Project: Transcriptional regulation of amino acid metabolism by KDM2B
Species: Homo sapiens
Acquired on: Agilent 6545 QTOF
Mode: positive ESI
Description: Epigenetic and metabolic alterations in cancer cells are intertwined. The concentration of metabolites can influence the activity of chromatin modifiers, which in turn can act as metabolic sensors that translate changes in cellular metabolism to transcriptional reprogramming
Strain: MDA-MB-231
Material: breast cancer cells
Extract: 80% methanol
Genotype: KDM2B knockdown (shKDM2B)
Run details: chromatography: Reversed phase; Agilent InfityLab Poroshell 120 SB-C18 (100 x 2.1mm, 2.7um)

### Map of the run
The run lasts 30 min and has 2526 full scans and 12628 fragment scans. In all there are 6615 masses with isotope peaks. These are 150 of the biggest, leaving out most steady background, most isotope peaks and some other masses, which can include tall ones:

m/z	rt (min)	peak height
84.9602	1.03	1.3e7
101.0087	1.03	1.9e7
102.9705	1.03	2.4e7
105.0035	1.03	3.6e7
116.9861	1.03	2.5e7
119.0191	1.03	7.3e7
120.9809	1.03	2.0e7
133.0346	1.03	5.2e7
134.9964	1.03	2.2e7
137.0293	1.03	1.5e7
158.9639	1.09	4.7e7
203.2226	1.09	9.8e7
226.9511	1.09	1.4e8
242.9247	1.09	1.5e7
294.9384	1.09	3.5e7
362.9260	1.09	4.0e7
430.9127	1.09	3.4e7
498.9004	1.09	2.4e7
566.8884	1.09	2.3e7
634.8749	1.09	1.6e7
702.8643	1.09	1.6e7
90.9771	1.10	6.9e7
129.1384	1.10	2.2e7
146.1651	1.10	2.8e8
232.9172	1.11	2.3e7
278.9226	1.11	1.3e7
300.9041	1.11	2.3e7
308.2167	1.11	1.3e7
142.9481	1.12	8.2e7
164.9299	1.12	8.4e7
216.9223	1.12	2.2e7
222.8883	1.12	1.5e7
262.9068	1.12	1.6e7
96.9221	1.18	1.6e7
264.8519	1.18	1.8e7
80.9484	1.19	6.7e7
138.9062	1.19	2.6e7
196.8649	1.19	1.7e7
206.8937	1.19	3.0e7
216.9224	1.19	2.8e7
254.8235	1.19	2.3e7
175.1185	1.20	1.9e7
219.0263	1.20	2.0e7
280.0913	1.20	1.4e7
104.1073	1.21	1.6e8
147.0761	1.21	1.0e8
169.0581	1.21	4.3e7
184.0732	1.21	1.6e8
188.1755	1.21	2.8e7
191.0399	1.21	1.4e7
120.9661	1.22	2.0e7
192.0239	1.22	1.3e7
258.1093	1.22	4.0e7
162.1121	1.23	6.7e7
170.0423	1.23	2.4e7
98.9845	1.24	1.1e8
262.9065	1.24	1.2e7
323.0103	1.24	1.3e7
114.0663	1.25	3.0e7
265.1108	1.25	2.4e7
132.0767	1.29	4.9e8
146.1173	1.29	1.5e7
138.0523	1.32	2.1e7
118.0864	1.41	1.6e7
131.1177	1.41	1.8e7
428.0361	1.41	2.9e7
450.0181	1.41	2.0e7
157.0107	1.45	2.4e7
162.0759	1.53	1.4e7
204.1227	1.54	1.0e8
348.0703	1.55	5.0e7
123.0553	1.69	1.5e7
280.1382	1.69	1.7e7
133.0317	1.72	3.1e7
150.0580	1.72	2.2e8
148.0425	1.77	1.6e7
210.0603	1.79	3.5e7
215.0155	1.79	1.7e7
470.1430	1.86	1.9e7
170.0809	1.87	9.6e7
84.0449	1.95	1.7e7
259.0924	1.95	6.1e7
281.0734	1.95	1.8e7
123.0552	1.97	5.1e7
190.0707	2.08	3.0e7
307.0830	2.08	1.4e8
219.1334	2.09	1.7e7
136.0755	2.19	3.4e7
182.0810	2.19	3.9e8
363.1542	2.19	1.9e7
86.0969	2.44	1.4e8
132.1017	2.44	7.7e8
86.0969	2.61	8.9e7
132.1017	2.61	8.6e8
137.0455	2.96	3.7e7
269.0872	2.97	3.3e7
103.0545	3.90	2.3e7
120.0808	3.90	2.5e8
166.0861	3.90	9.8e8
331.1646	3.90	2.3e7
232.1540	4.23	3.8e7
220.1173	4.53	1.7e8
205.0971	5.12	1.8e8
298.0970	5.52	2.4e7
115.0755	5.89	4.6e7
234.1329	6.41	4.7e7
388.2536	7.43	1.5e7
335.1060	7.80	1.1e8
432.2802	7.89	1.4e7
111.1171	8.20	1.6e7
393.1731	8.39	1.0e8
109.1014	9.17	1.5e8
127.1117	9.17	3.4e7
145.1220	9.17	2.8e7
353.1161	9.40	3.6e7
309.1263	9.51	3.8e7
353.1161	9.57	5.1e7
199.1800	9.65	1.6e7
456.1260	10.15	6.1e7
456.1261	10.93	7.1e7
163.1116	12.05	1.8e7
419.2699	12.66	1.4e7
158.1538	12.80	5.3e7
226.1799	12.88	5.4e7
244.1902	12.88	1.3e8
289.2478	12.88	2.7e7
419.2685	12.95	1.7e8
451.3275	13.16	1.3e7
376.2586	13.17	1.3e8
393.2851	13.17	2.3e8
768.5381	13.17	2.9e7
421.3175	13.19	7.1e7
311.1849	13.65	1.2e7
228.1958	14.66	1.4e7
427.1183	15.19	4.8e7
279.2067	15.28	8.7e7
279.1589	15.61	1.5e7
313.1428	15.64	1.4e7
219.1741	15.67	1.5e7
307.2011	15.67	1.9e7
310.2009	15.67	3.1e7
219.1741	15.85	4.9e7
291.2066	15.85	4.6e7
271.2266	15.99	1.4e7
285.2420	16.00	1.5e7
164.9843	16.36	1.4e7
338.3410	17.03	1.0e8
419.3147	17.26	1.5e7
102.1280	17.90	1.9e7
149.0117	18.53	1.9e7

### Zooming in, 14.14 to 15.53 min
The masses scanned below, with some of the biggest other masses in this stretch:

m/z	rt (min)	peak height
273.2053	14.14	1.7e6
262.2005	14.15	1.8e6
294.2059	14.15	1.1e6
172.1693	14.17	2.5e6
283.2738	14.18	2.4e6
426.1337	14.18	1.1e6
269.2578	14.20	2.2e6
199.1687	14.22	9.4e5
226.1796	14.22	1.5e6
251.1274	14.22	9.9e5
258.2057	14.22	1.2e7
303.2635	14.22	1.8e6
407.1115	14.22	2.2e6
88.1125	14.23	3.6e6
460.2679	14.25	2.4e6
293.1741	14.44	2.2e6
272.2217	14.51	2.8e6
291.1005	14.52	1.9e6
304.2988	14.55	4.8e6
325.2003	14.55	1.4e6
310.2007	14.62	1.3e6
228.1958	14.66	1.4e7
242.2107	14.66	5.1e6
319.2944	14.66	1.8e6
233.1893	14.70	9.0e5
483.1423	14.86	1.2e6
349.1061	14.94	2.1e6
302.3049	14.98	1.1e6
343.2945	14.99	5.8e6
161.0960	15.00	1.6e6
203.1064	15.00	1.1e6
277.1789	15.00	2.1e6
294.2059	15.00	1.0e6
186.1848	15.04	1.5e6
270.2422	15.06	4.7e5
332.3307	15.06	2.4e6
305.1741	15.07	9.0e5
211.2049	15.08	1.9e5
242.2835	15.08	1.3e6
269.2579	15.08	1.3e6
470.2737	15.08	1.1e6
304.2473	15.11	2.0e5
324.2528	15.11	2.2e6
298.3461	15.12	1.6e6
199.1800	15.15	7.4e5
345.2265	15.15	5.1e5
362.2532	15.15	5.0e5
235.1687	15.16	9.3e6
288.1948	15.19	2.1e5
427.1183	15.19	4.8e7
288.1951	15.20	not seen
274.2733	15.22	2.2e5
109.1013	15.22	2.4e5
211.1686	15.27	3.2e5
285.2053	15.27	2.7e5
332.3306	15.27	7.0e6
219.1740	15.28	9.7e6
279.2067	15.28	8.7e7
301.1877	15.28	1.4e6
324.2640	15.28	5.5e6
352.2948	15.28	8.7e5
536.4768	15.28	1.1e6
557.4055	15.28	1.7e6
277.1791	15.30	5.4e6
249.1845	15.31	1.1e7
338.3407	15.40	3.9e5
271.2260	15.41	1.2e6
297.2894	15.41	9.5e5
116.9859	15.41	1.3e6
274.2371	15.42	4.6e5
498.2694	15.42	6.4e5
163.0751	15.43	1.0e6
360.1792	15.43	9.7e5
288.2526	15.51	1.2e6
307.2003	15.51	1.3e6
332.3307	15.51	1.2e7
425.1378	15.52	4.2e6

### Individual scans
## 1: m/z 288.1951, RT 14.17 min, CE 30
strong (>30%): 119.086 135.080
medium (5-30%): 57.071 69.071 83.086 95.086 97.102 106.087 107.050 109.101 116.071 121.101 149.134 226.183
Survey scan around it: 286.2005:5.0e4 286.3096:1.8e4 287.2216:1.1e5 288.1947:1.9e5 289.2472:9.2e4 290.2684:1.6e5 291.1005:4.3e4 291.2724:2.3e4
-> Composition C18H26NO2+; not identified further. (p = 1.00).
Peaks:
  149.134: C11H17+
  135.080: C9H11O+
  121.101: C9H13+
  119.086: C9H11+
  109.101: C8H13+
  107.050: C7H7O+
  97.102: C7H13+
  95.086: C7H11+
  83.086: C6H11+
  69.071: C5H9+
  57.071: C4H9+

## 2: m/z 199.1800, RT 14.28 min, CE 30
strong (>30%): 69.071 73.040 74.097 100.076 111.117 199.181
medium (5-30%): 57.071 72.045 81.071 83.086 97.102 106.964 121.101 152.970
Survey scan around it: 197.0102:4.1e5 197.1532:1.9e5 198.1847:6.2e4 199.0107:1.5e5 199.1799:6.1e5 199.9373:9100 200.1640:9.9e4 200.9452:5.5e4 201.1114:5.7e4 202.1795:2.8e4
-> C11H23N2O+; most likely C11H22N2O as [M+H]+. No structure assigned. (p = 0.93). Likely class: Organic carbonic acids and derivatives.
Ranked candidates for C11H22N2O [M+H]+:
  3-cyclohexyl-1,1-diethylurea, CCN(CC)C(=O)NC1CCCCC1, p=0.16
  none of these, p=0.84
Peaks:
  199.181: C11H23N2O+ precursor
  121.101: C9H13+
  111.117: C8H15+ (C3H8N2O lost)
  100.076: C5H10NO+ (C6H13N lost)
  97.102: C7H13+
  83.086: C6H11+
  81.071: C6H9+
  74.097: C4H12N+
  73.040: C2H5N2O+
  72.045: C3H6NO+
  69.071: C5H9+
  57.071: C4H9+

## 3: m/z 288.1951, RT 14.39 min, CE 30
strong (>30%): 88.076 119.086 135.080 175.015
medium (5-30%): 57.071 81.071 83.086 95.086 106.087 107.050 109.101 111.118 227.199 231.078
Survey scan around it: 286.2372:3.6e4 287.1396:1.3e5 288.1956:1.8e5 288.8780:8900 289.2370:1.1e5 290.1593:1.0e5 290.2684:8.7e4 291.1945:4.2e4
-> Composition C18H26NO2+; not identified further. (p = 1.00).
Peaks:
  135.080: C9H11O+
  119.086: C9H11+
  111.118: C8H15+
  109.101: C8H13+
  107.050: C7H7O+
  95.086: C7H11+
  83.086: C6H11+
  81.071: C6H9+
  57.071: C4H9+

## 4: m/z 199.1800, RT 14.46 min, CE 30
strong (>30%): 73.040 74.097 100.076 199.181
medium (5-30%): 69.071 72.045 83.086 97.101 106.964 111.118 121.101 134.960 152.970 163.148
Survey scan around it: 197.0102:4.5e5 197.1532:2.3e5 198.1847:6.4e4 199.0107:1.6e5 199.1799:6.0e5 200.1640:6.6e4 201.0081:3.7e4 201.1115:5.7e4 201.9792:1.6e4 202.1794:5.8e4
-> C11H23N2O+; most likely C11H22N2O as [M+H]+. No structure assigned. (p = 0.90).
Ranked candidates for C11H22N2O [M+H]+:
  3-cyclohexyl-1,1-diethylurea, CCN(CC)C(=O)NC1CCCCC1, p=0.10
  none of these, p=0.90
Peaks:
  199.181: C11H23N2O+ precursor
  121.101: C9H13+
  111.118: C8H15+ (C3H8N2O lost)
  100.076: C5H10NO+ (C6H13N lost)
  97.101: C7H13+
  83.086: C6H11+
  74.097: C4H12N+
  73.040: C2H5N2O+
  72.045: C3H6NO+
  69.071: C5H9+

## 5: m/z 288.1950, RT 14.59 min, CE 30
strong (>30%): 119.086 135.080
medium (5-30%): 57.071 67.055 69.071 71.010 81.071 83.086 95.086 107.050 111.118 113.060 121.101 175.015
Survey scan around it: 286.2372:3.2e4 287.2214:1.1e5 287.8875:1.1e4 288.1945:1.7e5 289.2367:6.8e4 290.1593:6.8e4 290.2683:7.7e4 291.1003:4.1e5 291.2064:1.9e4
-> C18H26NO2+; most likely C18H22O2 as [M+NH4]+. No structure assigned. (p = 0.95).
Ranked candidates for C18H22O2 [M+NH4]+:
  Dicumyl peroxide, CC(C)(OOC(C)(C)c1ccccc1)c1ccccc1, p=0.16
  none of these, p=0.84
Peaks:
  135.080: C9H11O+
  121.101: C9H13+
  119.086: C9H11+
  113.060: C6H9O2+
  111.118: C8H15+
  107.050: C7H7O+
  95.086: C7H11+
  83.086: C6H11+
  81.071: C6H9+
  67.055: C5H7+
  57.071: C4H9+

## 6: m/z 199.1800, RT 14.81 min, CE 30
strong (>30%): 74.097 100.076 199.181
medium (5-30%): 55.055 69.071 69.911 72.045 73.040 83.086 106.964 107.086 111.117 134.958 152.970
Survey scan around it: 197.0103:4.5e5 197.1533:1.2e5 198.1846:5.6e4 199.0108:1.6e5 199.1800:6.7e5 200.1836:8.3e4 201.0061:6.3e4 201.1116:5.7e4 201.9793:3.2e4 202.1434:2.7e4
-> C11H23N2O+; most likely C11H22N2O as [M+H]+. No structure assigned. (p = 0.91).
Ranked candidates for C11H22N2O [M+H]+:
  3-cyclohexyl-1,1-diethylurea, CCN(CC)C(=O)NC1CCCCC1, p=0.10
  none of these, p=0.90
Peaks:
  199.181: C11H23N2O+ precursor
  111.117: C8H15+ (C3H8N2O lost)
  107.086: C8H11+
  100.076: C5H10NO+ (C6H13N lost)
  83.086: C6H11+
  74.097: C4H12N+
  73.040: C2H5N2O+
  72.045: C3H6NO+
  69.071: C5H9+
  55.055: C4H7+

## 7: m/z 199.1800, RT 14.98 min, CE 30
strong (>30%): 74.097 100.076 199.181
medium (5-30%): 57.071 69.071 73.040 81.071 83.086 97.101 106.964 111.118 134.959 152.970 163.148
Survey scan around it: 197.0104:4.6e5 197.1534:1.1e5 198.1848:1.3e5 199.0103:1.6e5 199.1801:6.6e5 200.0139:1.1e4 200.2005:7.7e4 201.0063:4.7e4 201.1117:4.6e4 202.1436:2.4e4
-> C11H23N2O+; most likely C11H22N2O as [M+H]+. No structure assigned. (p = 0.91).
Ranked candidates for C11H22N2O [M+H]+:
  3-cyclohexyl-1,1-diethylurea, CCN(CC)C(=O)NC1CCCCC1, p=0.10
  none of these, p=0.90
Peaks:
  199.181: C11H23N2O+ precursor
  111.118: C8H15+ (C3H8N2O lost)
  100.076: C5H10NO+ (C6H13N lost)
  97.101: C7H13+
  83.086: C6H11+
  81.071: C6H9+
  74.097: C4H12N+
  73.040: C2H5N2O+
  69.071: C5H9+
  57.071: C4H9+

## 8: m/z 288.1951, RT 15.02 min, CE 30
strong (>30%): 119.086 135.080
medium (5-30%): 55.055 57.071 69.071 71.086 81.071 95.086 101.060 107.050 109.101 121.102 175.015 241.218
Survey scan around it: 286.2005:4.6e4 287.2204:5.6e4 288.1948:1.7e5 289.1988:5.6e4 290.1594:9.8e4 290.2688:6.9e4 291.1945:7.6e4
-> C18H26NO2+; most likely C18H22O2 as [M+NH4]+. No structure assigned. (p = 0.94).
Ranked candidates for C18H22O2 [M+NH4]+:
  Dicumyl peroxide, CC(C)(OOC(C)(C)c1ccccc1)c1ccccc1, p=0.16
  none of these, p=0.84
Peaks:
  135.080: C9H11O+
  121.102: C9H13+
  119.086: C9H11+
  109.101: C8H13+
  107.050: C7H7O+
  101.060: C5H9O2+
  95.086: C7H11+
  81.071: C6H9+
  71.086: C5H11+
  69.071: C5H9+
  57.071: C4H9+
  55.055: C4H7+

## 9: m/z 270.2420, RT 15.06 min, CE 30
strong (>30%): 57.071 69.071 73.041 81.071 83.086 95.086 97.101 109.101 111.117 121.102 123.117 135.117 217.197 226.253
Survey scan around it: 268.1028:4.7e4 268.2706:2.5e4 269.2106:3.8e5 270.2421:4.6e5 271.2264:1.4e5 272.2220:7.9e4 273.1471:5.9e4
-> Composition C16H32NO2+; not identified further. (p = 0.99).
Peaks:
  226.253: C15H32N+ (CO2 lost)
  135.117: C10H15+
  123.117: C9H15+
  121.102: C9H13+
  111.117: C8H15+
  109.101: C8H13+
  97.101: C7H13+
  95.086: C7H11+
  83.086: C6H11+
  81.071: C6H9+
  69.071: C5H9+
  57.071: C4H9+

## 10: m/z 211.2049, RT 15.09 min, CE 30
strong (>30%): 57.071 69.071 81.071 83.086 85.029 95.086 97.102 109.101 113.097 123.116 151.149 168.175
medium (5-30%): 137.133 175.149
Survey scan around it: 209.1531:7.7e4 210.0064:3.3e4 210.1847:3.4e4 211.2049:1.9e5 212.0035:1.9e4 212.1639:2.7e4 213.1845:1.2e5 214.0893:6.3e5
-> C14H27O+; most likely C14H26O as [M+H]+. No structure assigned. (p = 0.94).
Peaks:
  151.149: C11H19+ (C3H8O lost)
  137.133: C10H17+ (C4H10O lost)
  123.116: C9H15+ (C5H12O lost)
  113.097: C7H13O+ (C7H14 lost)
  109.101: C8H13+
  97.102: C7H13+
  95.086: C7H11+
  83.086: C6H11+
  81.071: C6H9+
  69.071: C5H9+
  57.071: C4H9+

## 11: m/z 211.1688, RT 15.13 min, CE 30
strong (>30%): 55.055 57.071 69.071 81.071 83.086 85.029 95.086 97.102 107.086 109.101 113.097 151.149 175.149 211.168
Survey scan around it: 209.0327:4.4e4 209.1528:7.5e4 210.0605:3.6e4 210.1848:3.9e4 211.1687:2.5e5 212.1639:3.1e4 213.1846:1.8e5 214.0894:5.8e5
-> Composition C13H23O2+; not identified further. (p = 0.98).
Peaks:
  211.168: C13H23O2+ precursor
  175.149: C13H19+ (2 H2O lost)
  151.149: C11H19+ (C2H4O2 lost)
  113.097: C7H13O+ (C6H10O lost)
  109.101: C8H13+
  107.086: C8H11+
  97.102: C7H13+
  95.086: C7H11+
  85.029: C4H5O2+
  83.086: C6H11+
  81.071: C6H9+
  69.071: C5H9+
  57.071: C4H9+
  55.055: C4H7+

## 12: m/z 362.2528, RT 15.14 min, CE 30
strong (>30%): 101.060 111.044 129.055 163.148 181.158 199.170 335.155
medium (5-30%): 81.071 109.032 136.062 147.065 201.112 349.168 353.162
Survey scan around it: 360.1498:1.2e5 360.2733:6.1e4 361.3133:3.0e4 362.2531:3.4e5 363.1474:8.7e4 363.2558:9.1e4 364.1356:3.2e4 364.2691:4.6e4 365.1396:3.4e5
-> Composition C18H36NO6+; not identified further. (p = 0.95). Likely class: Fatty Acyls.
Peaks:
  199.170: C12H23O2+
  163.148: C12H19+
  147.065: C6H11O4+
  129.055: C6H9O3+
  111.044: C6H7O2+
  101.060: C5H9O2+
  81.071: C6H9+

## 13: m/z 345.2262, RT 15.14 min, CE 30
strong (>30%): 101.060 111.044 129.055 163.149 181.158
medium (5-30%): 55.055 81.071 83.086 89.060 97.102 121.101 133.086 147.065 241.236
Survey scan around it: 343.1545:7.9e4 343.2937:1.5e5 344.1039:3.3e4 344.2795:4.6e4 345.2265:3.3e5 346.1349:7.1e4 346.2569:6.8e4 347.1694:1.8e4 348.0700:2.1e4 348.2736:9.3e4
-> C18H33O6+; most likely C18H32O6 as [M+H]+. No structure assigned. (p = 0.95).
Ranked candidates for C18H32O6 [M+H]+:
  O=C(O)CCCCCCCCCCCOC(=O)CCCCC(=O)O (in silico), p=0.12
  none of these, p=0.88
Peaks:
  181.158: C12H21O+
  163.149: C12H19+
  147.065: C6H11O4+
  133.086: C6H13O3+
  129.055: C6H9O3+
  121.101: C9H13+
  111.044: C6H7O2+
  101.060: C5H9O2+
  97.102: C7H13+
  89.060: C4H9O2+
  83.086: C6H11+
  81.071: C6H9+
  55.055: C4H7+

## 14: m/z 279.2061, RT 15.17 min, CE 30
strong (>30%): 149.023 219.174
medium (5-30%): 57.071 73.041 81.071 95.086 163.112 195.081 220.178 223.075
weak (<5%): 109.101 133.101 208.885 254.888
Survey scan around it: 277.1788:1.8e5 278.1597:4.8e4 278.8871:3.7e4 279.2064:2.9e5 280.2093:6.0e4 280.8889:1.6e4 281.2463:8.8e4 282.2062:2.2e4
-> C16H27N2O2+; most likely C16H26N2O2 as [M+H]+. No structure assigned. (p = 0.95). Likely class: Benzene and substituted derivatives.
Ranked candidates for C16H26N2O2 [M+H]+:
  (3,5-ditert-butyl-4-hydroxyphenyl)methylurea, CC(C)(C)c1cc(CNC(N)=O)cc(C(C)(C)C)c1O, p=0.26
  CN(Cc1cc(C(C)(C)C)c(O)c(C(C)(C)C)c1)N=O (in silico), p=0.12
  none of these, p=0.62
Peaks:
  219.174: C15H23O+ (CH4N2O lost)
  163.112: C11H15O+
  109.101: C8H13+
  95.086: C7H11+
  81.071: C6H9+
  73.041: C2H5N2O+
  57.071: C4H9+

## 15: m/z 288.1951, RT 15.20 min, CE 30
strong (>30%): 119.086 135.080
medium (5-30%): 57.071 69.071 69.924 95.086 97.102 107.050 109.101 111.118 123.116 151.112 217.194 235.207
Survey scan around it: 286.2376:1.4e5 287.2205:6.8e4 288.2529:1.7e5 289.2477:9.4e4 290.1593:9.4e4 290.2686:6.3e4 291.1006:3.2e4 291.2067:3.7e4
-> C18H26NO2+; most likely C18H22O2 as [M+NH4]+. No structure assigned. (p = 0.94).
Ranked candidates for C18H22O2 [M+NH4]+:
  Dicumyl peroxide, CC(C)(OOC(C)(C)c1ccccc1)c1ccccc1, p=0.15
  none of these, p=0.85
Peaks:
  151.112: C10H15O+
  135.080: C9H11O+
  123.116: C9H15+
  119.086: C9H11+
  111.118: C8H15+
  109.101: C8H13+
  107.050: C7H7O+
  97.102: C7H13+
  95.086: C7H11+
  69.071: C5H9+
  57.071: C4H9+

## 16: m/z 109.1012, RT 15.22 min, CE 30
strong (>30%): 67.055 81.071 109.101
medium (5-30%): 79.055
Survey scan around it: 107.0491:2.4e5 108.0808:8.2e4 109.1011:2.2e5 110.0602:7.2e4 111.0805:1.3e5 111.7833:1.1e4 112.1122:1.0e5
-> Composition C8H13+; not identified further. (p = 1.00).
Peaks:
  109.101: C8H13+ precursor
  81.071: C6H9+ (C2H4 lost)
  79.055: C6H7+ (C2H6 lost)
  67.055: C5H7+ (C3H6 lost)

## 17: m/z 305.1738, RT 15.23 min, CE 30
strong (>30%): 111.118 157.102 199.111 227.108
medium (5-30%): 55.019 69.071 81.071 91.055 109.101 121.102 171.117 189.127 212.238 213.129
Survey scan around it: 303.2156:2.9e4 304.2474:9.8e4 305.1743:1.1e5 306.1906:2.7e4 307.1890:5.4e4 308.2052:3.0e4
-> C18H25O4+; most likely C18H24O4 as [M+H]+. No structure assigned. (p = 0.93).
Peaks:
  227.108: C15H15O2+
  199.111: C14H15O+
  171.117: C13H15+
  157.102: C12H13+
  121.102: C9H13+
  111.118: C8H15+
  109.101: C8H13+
  91.055: C7H7+
  81.071: C6H9+
  69.071: C5H9+
  55.019: C3H3O+

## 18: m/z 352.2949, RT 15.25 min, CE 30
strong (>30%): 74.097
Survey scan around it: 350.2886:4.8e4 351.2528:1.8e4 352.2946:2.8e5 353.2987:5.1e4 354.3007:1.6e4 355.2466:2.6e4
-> Formula only (level 4): C20H37N3O2, [M+H]+.
Peaks:
  74.097: C4H12N+

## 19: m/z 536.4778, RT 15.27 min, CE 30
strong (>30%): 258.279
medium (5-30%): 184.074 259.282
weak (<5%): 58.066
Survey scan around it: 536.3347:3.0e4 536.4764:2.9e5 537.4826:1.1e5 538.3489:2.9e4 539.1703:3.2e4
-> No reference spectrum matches. Ranked ion formulas (unconfirmed): C30H67NO4P+ 0.67. Assuming C30H67NO4P+: fragments: 258.279 C16H36NO+, 184.074 C5H15NO4P+, 58.066 C3H8N+.

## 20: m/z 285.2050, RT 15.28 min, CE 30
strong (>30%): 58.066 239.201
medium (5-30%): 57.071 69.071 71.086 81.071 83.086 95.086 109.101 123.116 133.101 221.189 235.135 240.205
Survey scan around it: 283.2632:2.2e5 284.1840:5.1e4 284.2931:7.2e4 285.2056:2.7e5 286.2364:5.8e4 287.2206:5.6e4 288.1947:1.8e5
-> C16H29O4+; most likely C16H28O4 as [M+H]+. No structure assigned. (p = 0.80).
Peaks:
  239.201: C15H27O2+ (CH2O2 lost)
  133.101: C10H13+
  123.116: C9H15+
  109.101: C8H13+
  95.086: C7H11+
  83.086: C6H11+
  81.071: C6H9+
  71.086: C5H11+
  69.071: C5H9+
  57.071: C4H9+

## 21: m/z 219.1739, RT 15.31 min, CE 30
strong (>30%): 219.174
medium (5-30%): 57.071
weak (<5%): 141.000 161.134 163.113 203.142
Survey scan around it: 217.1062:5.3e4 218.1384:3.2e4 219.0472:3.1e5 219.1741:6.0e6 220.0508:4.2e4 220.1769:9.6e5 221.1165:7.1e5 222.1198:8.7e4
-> Comes out with scan 14, whose fragments include this mass, so it may be a piece broken off in the ion source. From this scan alone: C15H23O+; most likely C15H22O as [M+H]+. No structure assigned. (p = 0.95).
Ranked candidates for C15H22O [M+H]+:
  3,5-Di-tert-butylbenzaldehyde, CC(C)(C)c1cc(C=O)cc(C(C)(C)C)c1, p=0.20
  none of these, p=0.80
Peaks:
  219.174: C15H23O+ precursor
  163.113: C11H15O+ (C4H8 lost)
  161.134: C12H17+ (C3H6O lost)
  57.071: C4H9+

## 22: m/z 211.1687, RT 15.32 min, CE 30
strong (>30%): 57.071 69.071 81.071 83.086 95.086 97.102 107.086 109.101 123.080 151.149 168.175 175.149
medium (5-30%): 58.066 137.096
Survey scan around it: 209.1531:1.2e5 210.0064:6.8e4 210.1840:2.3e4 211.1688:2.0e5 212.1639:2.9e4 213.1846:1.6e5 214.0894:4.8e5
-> Composition C13H23O2+; not identified further. (p = 0.98).
Peaks:
  175.149: C13H19+ (2 H2O lost)
  151.149: C11H19+ (C2H4O2 lost)
  137.096: C9H13O+ (C4H10O lost)
  123.080: C8H11O+ (C5H12O lost)
  109.101: C8H13+
  107.086: C8H11+
  97.102: C7H13+
  95.086: C7H11+
  83.086: C6H11+
  81.071: C6H9+
  69.071: C5H9+
  57.071: C4H9+

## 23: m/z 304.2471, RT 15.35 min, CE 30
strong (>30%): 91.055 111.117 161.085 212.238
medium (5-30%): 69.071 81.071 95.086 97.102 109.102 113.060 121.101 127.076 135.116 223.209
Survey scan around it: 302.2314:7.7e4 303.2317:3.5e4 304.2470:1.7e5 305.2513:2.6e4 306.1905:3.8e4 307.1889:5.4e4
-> Tentative composition C16H34NO4+. This scan alone may not settle the call. (p = 0.79).
Peaks:
  212.238: C14H30N+ (C2H4O4 lost)
  127.076: C7H11O2+
  121.101: C9H13+
  113.060: C6H9O2+
  111.117: C8H15+
  109.102: C8H13+
  97.102: C7H13+
  95.086: C7H11+
  91.055: C7H7+
  81.071: C6H9+
  69.071: C5H9+

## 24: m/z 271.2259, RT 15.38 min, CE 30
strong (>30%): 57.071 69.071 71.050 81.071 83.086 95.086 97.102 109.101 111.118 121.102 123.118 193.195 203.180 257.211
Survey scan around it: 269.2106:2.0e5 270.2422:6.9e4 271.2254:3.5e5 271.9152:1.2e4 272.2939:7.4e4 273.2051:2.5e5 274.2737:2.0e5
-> C16H31O3+; most likely C16H30O3 as [M+H]+. No structure assigned. (p = 0.78).
Peaks:
  257.211: C15H29O3+ (CH2 lost)
  203.180: C15H23+
  193.195: C14H25+ (C2H6O3 lost)
  123.118: C9H15+
  121.102: C9H13+
  111.118: C8H15+
  109.101: C8H13+
  97.102: C7H13+
  95.086: C7H11+
  83.086: C6H11+
  81.071: C6H9+
  71.050: C4H7O+
  69.071: C5H9+
  57.071: C4H9+

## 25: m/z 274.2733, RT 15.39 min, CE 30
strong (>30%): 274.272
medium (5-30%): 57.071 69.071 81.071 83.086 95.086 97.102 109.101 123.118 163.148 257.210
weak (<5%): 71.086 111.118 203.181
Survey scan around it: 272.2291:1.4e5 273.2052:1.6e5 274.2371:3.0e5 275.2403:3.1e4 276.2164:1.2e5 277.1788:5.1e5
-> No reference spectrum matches. No confident formula. By mass alone: 71.086 C5H11+, 69.071 C5H9+.

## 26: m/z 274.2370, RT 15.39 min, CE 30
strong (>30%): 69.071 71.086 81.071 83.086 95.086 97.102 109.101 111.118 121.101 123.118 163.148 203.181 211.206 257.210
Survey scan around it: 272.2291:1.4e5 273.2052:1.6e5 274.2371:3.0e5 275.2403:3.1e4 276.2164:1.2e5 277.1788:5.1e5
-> Composition C15H32NO3+; not identified further. (p = 0.99).
Peaks:
  211.206: C14H27O+ (CH5NO2 lost)
  203.181: C15H23+
  163.148: C12H19+
  123.118: C9H15+
  121.101: C9H13+
  111.118: C8H15+
  109.101: C8H13+
  97.102: C7H13+
  95.086: C7H11+
  83.086: C6H11+
  81.071: C6H9+
  71.086: C5H11+
  69.071: C5H9+

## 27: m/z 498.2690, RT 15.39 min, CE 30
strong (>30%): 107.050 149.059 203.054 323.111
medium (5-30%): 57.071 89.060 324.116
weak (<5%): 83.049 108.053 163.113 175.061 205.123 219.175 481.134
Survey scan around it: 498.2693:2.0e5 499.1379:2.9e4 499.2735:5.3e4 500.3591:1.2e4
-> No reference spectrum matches. No confident formula. By mass alone: 107.050 C7H7O+, 89.060 C4H9O2+.

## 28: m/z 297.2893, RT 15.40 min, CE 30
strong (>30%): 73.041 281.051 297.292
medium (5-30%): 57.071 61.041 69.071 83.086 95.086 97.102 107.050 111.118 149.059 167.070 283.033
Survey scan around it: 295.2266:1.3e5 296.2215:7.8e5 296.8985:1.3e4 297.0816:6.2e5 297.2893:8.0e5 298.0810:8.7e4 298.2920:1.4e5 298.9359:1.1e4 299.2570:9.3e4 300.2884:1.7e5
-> Tentative composition C18H37N2O+. (p = 0.56).
Ranked candidates for C18H36N2O [M+H]+:
  [(Z)-heptadec-8-enyl]urea, CCCCCCCCC=CCCCCCCCNC(N)=O, p=0.42
  none of these, p=0.58
Peaks:
  297.292: C18H37N2O+ precursor
  111.118: C8H15+
  107.050: C7H7O+
  97.102: C7H13+
  95.086: C7H11+
  83.086: C6H11+
  73.041: C2H5N2O+
  69.071: C5H9+
  57.071: C4H9+

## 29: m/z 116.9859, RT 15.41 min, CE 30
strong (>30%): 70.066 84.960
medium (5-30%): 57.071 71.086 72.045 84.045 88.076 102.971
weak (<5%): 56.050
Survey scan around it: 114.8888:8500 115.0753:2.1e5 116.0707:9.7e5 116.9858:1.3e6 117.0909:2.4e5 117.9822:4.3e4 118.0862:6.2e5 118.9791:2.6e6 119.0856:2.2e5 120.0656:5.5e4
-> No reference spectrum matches. No confident formula. Precursor loses CH4O to 84.960.

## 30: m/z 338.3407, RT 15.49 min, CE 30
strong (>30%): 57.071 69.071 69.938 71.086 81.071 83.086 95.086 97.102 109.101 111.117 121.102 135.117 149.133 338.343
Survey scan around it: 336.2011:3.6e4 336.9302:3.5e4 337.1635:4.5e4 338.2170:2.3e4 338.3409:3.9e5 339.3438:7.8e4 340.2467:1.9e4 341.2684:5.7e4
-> FA 22:1 amide, C22H43NO, [M+H]+ (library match). Double-bond position and branching are not determined.
Peaks:
  338.343: C22H44NO+ precursor
  149.133: C11H17+
  135.117: C10H15+
  121.102: C9H13+
  111.117: C8H15+
  109.101: C8H13+
  97.102: C7H13+
  95.086: C7H11+
  83.086: C6H11+
  81.071: C6H9+
  71.086: C5H11+
  69.071: C5H9+
  57.071: C4H9+

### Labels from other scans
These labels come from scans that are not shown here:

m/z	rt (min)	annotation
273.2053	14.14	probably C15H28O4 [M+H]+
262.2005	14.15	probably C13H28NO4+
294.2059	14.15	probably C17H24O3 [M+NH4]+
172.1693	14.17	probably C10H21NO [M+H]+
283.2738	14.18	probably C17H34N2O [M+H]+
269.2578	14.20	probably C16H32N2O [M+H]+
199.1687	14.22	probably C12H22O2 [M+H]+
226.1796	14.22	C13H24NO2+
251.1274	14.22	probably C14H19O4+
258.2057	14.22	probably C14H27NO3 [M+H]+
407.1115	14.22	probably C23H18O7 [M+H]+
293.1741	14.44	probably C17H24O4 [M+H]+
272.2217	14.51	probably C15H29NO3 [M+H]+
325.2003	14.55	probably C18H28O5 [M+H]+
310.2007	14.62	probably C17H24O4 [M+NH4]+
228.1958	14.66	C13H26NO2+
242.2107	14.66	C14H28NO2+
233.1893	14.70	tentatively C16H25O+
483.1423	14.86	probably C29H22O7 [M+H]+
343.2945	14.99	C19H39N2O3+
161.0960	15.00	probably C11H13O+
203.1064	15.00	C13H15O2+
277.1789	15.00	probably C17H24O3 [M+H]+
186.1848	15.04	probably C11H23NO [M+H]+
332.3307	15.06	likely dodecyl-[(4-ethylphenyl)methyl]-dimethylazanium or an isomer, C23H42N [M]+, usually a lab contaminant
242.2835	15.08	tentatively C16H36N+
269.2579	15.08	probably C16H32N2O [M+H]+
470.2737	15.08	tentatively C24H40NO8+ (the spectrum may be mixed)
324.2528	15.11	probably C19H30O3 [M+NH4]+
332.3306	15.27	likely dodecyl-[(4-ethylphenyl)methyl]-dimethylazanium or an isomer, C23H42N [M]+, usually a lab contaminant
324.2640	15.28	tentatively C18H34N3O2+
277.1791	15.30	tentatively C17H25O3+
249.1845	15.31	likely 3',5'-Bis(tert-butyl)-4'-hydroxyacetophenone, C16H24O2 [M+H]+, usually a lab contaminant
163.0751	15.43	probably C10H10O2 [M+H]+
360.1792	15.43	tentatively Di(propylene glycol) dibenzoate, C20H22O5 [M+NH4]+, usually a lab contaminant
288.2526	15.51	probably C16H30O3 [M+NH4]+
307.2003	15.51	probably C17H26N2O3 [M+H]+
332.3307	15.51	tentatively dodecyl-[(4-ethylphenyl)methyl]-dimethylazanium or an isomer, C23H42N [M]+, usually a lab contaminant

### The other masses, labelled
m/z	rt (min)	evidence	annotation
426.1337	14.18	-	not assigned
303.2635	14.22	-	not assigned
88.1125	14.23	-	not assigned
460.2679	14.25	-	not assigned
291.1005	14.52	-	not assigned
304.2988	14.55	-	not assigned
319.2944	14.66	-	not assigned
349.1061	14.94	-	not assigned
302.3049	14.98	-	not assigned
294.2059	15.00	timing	probably [M+NH4]+ of the molecule that gives 277.1789 (C17H24O3)
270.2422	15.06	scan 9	C16H32NO2+
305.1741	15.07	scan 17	probably C18H24O4 [M+H]+
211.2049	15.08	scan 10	probably C14H26O [M+H]+
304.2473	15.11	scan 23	tentatively C16H34NO4+
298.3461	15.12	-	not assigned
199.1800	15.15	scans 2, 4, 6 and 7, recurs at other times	probably C11H22N2O [M+H]+ (perhaps background, or a peak's tail)
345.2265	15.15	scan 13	probably C18H32O6 [M+H]+
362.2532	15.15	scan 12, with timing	probably [M+NH4]+ of the molecule that gives 345.2265 (C18H32O6)
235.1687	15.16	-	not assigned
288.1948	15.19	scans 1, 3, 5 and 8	probably C18H22O2 [M+NH4]+
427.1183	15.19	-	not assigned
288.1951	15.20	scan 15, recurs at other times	probably C18H22O2 [M+NH4]+ (not in the survey scan, so doubtful) (perhaps background, or a peak's tail)
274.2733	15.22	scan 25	not assigned
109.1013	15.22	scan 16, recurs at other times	C8H13+ (perhaps background, or a peak's tail)
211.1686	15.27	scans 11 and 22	C13H23O2+
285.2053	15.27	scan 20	probably C16H28O4 [M+H]+
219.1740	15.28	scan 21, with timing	C15H23O+, probably an in-source fragment of the molecule that gives 279.2067 (C16H26N2O2)
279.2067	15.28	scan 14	probably C16H26N2O2 [M+H]+
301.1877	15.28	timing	probably [M+Na]+ of the molecule that gives 279.2067 (C16H26N2O2)
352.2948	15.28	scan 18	probably C20H37N3O2 [M+H]+
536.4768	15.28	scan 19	not assigned
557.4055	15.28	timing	probably [2M+H]+ of the molecule that gives 279.2067 (C16H26N2O2)
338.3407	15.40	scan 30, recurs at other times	putatively FA 22:1 amide, C22H43NO [M+H]+, usually a lab contaminant (perhaps background, or a peak's tail)
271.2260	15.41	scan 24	probably C16H30O3 [M+H]+
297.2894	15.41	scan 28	tentatively C18H37N2O+
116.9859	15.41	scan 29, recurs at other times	not assigned (perhaps background, or a peak's tail)
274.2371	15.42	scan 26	C15H32NO3+
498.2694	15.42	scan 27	not assigned
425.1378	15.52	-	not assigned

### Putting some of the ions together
- At 15.00 min, 2 masses probably come from one molecule, C17H24O3: 277.1789 [M+H]+ and 294.2059 [M+NH4]+.
- At 15.15 min, 2 masses probably come from one molecule, C18H32O6: 345.2265 [M+H]+ and 362.2532 [M+NH4]+.
- At 15.28 min, 4 masses probably come from one molecule, C16H26N2O2: 279.2067 [M+H]+, 301.1877 [M+Na]+, 557.4055 [2M+H]+ and 219.1740 fragment.